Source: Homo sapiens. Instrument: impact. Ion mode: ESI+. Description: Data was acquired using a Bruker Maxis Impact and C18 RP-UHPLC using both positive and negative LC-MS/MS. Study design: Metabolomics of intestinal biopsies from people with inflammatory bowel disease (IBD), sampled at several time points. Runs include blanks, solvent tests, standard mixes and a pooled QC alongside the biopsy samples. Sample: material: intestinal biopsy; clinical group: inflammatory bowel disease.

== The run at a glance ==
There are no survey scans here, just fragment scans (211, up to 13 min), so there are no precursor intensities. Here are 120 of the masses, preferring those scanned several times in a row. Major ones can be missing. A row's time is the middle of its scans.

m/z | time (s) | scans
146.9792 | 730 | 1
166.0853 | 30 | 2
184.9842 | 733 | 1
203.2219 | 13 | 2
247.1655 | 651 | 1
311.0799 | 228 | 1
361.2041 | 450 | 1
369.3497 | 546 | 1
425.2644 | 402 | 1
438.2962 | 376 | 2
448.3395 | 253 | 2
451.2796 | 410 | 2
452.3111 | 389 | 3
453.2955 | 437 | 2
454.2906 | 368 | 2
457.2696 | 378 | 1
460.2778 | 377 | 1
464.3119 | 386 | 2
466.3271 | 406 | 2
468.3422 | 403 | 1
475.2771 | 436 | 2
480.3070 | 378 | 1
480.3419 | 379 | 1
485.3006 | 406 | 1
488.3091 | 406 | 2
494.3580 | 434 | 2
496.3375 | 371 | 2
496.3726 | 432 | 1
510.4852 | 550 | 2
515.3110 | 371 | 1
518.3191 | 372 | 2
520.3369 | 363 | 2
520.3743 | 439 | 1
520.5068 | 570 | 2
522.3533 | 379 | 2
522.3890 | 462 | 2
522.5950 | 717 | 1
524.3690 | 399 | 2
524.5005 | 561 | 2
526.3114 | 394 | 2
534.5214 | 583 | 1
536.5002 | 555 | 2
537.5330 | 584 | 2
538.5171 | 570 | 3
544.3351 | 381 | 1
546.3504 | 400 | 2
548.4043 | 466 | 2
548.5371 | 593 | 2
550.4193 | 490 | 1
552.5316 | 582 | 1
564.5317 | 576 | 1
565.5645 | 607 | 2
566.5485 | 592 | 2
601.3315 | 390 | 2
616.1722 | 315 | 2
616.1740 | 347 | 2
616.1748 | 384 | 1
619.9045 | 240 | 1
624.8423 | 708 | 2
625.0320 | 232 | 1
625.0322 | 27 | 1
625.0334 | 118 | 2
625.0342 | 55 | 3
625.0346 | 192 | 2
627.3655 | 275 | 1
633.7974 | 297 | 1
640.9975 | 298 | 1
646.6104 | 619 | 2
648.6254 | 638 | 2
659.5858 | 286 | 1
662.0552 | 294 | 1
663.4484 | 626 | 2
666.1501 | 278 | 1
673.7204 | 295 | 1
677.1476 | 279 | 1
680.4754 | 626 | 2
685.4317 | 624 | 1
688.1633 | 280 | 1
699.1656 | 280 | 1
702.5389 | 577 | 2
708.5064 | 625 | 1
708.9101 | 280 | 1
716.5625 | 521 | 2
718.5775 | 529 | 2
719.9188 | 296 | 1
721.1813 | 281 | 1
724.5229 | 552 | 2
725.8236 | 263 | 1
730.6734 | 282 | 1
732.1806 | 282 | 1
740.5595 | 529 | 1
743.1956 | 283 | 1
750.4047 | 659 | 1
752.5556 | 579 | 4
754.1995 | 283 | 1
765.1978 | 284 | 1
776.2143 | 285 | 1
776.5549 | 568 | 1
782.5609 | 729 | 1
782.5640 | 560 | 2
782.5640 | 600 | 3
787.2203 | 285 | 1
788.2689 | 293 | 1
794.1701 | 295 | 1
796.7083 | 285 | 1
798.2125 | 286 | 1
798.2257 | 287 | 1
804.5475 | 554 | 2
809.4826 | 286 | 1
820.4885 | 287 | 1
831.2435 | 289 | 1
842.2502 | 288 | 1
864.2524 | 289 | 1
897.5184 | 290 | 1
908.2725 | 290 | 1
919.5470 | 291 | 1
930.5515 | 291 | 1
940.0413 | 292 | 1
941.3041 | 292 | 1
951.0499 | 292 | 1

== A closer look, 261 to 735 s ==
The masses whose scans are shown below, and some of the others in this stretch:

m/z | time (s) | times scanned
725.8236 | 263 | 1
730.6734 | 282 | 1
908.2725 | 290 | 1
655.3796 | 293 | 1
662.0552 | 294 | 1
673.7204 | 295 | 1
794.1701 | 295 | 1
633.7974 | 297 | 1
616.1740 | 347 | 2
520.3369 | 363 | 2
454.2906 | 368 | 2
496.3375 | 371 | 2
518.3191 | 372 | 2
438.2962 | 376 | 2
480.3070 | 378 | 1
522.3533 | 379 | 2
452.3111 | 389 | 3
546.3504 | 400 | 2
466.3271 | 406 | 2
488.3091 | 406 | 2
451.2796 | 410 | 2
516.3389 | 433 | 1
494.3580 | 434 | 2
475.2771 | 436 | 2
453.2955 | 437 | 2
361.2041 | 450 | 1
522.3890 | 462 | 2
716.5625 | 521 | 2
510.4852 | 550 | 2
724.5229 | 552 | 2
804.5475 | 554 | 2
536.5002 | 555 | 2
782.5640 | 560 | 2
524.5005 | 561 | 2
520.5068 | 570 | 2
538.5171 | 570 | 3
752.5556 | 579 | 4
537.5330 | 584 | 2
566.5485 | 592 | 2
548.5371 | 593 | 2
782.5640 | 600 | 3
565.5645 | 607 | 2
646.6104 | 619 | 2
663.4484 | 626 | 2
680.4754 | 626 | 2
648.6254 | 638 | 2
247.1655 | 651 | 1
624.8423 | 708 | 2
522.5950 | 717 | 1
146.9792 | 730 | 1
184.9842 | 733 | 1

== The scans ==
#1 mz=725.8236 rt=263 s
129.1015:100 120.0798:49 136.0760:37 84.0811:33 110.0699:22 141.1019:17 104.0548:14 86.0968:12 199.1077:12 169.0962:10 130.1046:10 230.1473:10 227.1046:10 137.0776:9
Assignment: Low-mass fragments fit 141.1019 C7H13N2O+, 120.0798 C8H10N+, 110.0699 C5H8N3+, 86.0968 C5H12N+, 84.0811 C5H10N+.

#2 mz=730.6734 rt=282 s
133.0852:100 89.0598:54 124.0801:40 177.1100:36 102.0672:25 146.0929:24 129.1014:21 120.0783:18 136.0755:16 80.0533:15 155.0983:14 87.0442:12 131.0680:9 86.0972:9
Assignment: Low-mass fragments fit 136.0755 C8H10NO+, 89.0598 C4H9O2+, 87.0442 C4H7O2+.

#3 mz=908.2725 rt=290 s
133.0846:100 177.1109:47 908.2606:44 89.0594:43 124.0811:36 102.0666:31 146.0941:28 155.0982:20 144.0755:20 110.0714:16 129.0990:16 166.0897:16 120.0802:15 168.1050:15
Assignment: Low-mass fragments fit 144.0755 C5H10N3O2+, 120.0802 C8H10N+, 89.0594 C4H9O2+.

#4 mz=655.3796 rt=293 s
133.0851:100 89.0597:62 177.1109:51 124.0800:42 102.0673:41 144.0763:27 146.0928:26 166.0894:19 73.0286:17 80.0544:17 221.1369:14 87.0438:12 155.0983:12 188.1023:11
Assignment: Low-mass fragments fit 89.0597 C4H9O2+, 87.0438 C4H7O2+, 73.0286 C3H5O2+.

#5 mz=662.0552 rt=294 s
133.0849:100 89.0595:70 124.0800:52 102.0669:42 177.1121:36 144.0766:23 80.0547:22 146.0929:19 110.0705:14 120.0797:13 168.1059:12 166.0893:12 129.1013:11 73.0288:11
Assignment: Low-mass fragments fit 120.0797 C8H10N+, 110.0705 C5H8N3+, 89.0595 C4H9O2+, 73.0288 C3H5O2+.

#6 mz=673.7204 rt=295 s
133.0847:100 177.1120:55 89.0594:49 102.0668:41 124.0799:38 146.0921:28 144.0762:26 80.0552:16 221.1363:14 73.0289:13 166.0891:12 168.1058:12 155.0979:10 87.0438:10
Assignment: Low-mass fragments fit 89.0594 C4H9O2+, 87.0438 C4H7O2+, 73.0289 C3H5O2+.

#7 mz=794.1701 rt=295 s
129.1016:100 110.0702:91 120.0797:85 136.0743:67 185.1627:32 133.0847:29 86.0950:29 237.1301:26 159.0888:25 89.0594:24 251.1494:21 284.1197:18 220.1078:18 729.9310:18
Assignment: Low-mass fragments fit 129.1016 C6H13N2O+, 120.0797 C8H10N+, 110.0702 C5H8N3+, 89.0594 C4H9O2+.

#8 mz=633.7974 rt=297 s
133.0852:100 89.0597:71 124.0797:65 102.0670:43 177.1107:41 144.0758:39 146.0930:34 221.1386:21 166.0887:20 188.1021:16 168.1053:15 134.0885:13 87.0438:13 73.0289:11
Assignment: Low-mass fragments fit 144.0758 C5H10N3O2+, 89.0597 C4H9O2+, 87.0438 C4H7O2+, 73.0289 C3H5O2+.

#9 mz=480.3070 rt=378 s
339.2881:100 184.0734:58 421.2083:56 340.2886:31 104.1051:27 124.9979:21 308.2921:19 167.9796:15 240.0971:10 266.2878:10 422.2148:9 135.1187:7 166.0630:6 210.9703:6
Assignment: The ion is C23H47NO7P+. This scan alone may not settle the call. (p = 0.98).
Peak assignments:
- 184.0734: C5H15NO4P+
- 308.2921: C20H38NO+
- 339.2881: C21H39O3+

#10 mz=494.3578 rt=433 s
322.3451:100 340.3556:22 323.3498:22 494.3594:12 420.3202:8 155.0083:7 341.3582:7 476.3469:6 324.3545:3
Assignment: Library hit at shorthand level: LPE O-20:1 | C25H52NO6P | [M+H]+.
Peak assignments:
- 322.3451: C22H44N+
- 340.3556: C22H46NO+
- 420.3202: C22H47NO4P+
- 476.3469: C25H51NO5P+
- 494.3594: C25H53NO6P+ (precursor)

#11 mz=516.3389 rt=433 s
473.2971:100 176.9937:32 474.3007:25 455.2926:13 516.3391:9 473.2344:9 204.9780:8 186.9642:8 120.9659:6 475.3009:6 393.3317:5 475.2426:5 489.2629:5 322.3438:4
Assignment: Comes out with scan 10, and the two masses fit one molecule, C25H52NO6P, as [M+H]+ there and [M+Na]+ here. Likely the lipid LPE O-20:1 (C25H52NO6P, [M+Na]+). (p = 0.70).
Peak assignments:
- 322.3438: C22H44N+
- 393.3317: C23H46NaO3+
- 473.2971: C23H47NaO6P+
- 516.3391: C25H52NNaO6P+ (precursor)

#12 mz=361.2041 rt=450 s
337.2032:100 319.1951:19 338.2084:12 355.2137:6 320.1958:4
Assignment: Mass differences fit C2H2O to 319.1951. Ranked ion formulas (unconfirmed): C19H29N4OS+, score 0.26.

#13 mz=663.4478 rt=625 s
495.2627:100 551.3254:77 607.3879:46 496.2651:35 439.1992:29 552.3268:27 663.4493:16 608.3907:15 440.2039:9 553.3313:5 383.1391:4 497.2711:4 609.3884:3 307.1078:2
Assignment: Tris(2,4-di-tert-butylphenyl)phosphate, C42H63O4P, [M+H]+, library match (level 2). SMILES CC(C)(C)c1ccc(OP(=O)(Oc2ccc(C(C)(C)C)cc2C(C)(C)C)Oc2ccc(C(C)(C)C)cc2C(C)(C)C)c(C(C)(C)C)c1.
Peak assignments:
- 383.1391: C22H24O4P+
- 439.1992: C26H32O4P+
- 495.2627: C30H40O4P+
- 551.3254: C34H48O4P+
- 607.3879: C38H56O4P+
- 663.4493: C42H64O4P+ (precursor)

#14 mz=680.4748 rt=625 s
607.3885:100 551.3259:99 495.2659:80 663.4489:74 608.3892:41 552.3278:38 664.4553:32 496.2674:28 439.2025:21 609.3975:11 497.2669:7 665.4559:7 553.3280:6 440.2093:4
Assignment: Comes out with scan 13, and the two masses fit one molecule, C42H63O4P, as [M+H]+ there and [M+NH4]+ here. [M+NH4]+ of C42H63O4P, probably Tris(2,4-di-tert-butylphenyl)phosphate, CC(C)(C)c1ccc(OP(=O)(Oc2ccc(C(C)(C)C)cc2C(C)(C)C)Oc2ccc(C(C)(C)C)cc2C(C)(C)C)c(C(C)(C)C)c1. (p = 0.80).
Ranked candidates for C42H63O4P [M+NH4]+:
- Tris(2,4-di-tert-butylphenyl)phosphate, CC(C)(C)c1ccc(OP(=O)(Oc2ccc(C(C)(C)C)cc2C(C)(C)C)Oc2ccc(C(C)(C)C)cc2C(C)(C)C)c(C(C)(C)C)c1, p=80%
- not listed, p=20%
Peak assignments:
- 439.2025: C26H32O4P+
- 495.2659: C30H40O4P+
- 551.3259: C34H48O4P+
- 607.3885: C38H56O4P+
- 663.4489: C42H64O4P+
- 664.4553: C42H65O4P+•

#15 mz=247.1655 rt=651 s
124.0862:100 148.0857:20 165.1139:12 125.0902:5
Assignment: Tentative composition C12H19N6+. (p = 0.74).
Peak assignments:
- 124.0862: C6H10N3+
- 148.0857: C8H10N3+

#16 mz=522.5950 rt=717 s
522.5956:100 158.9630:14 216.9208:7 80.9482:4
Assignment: Reads as inorganic or metal-containing ion. (p = 0.80)

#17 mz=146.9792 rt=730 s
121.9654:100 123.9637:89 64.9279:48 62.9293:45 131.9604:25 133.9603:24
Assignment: Reads as inorganic or metal-containing ion. (p = 0.80)

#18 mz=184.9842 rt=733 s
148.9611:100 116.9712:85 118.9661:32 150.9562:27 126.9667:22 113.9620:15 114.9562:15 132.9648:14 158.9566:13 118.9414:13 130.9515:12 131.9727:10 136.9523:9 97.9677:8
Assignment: Reads as inorganic or metal-containing ion. (p = 0.80)

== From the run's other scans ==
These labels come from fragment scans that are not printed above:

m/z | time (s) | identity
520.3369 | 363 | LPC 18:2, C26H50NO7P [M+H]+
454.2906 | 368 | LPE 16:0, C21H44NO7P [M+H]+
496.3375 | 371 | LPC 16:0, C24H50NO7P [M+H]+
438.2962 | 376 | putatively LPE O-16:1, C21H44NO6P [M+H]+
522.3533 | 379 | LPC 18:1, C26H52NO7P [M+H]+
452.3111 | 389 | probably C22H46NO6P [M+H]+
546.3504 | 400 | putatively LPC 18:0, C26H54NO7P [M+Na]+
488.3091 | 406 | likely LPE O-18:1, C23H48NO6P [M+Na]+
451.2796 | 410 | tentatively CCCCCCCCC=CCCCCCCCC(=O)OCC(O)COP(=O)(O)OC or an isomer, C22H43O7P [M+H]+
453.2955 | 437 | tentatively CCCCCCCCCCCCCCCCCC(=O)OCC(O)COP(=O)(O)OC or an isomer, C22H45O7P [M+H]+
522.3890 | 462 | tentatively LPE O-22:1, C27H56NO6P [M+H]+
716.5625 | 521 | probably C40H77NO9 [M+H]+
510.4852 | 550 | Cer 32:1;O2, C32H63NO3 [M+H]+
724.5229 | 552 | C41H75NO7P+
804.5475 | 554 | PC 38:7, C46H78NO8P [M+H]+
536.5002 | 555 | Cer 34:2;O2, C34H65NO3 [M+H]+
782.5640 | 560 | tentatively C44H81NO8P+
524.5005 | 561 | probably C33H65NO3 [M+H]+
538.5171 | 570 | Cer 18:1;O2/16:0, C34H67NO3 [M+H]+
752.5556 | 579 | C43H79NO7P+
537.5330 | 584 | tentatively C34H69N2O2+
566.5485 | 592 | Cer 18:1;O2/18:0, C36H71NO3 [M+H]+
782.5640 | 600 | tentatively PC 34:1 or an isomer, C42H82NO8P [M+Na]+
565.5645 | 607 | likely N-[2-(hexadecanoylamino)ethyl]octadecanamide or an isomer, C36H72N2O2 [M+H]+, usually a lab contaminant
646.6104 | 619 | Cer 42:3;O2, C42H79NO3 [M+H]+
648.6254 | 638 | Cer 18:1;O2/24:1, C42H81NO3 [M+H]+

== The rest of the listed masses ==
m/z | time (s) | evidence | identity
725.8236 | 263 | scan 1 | unlabelled
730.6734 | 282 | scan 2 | unlabelled
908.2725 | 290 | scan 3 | unlabelled
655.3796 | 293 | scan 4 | unlabelled
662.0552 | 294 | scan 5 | unlabelled
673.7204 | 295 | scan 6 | unlabelled
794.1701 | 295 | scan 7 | unlabelled
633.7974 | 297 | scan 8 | unlabelled
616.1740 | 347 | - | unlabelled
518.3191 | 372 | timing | probably [M+Na]+ of the molecule that gives 496.3375 (LPC 16:0)
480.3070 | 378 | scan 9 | probably C23H47NO7P+
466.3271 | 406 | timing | probably [M+H]+ of the molecule that gives 488.3091 (likely LPE O-18:1)
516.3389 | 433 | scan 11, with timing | probably [M+Na]+ of the molecule that gives 494.3580 (putatively LPE O-20:1)
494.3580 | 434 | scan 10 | putatively LPE O-20:1, C25H52NO6P [M+H]+
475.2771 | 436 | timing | probably [M+Na]+ of the molecule that gives 453.2955 (tentatively CCCCCCCCCCCCCCCCCC(=O)OCC(O)COP(=O)(O)OC or an isomer)
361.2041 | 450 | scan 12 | unlabelled
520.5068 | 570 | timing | probably [M+H-H2O]+ of the molecule that gives 538.5171 (Cer 18:1;O2/16:0)
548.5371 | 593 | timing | probably [M+H-H2O]+ of the molecule that gives 566.5485 (Cer 18:1;O2/18:0)
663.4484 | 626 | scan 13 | putatively Tris(2,4-di-tert-butylphenyl)phosphate, C42H63O4P [M+H]+, usually a lab contaminant
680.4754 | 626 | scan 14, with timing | probably [M+NH4]+ of the molecule that gives 663.4484 (putatively Tris(2,4-di-tert-butylphenyl)phosphate), usually a lab contaminant
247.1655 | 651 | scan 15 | tentatively C12H19N6+
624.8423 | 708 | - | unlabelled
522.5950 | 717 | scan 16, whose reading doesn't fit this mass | unlabelled
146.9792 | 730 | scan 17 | probably an inorganic or metal-containing ion
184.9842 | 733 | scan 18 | probably an inorganic or metal-containing ion

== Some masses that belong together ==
- At 371 s, 2 masses probably come from one molecule, LPC 16:0 (C24H50NO7P): 496.3375 [M+H]+ and 518.3191 [M+Na]+.
- At 406 s, 2 masses probably come from one molecule, likely LPE O-18:1 (C23H48NO6P): 488.3091 [M+Na]+ and 466.3271 [M+H]+.
- At 434 s, 2 masses probably come from one molecule, putatively LPE O-20:1 (C25H52NO6P): 494.3580 [M+H]+ and 516.3389 [M+Na]+.
- At 437 s, 2 masses probably come from one molecule, tentatively CCCCCCCCCCCCCCCCCC(=O)OCC(O)COP(=O)(O)OC or an isomer (C22H45O7P): 453.2955 [M+H]+ and 475.2771 [M+Na]+.
- At 570 s, 2 masses probably come from one molecule, Cer 18:1;O2/16:0 (C34H67NO3): 538.5171 [M+H]+ and 520.5068 [M+H-H2O]+.
- At 592 s, 2 masses probably come from one molecule, Cer 18:1;O2/18:0 (C36H71NO3): 566.5485 [M+H]+ and 548.5371 [M+H-H2O]+.
- At 626 s, 2 masses probably come from one molecule, putatively Tris(2,4-di-tert-butylphenyl)phosphate (C42H63O4P), usually a lab contaminant: 663.4484 [M+H]+ and 680.4754 [M+NH4]+.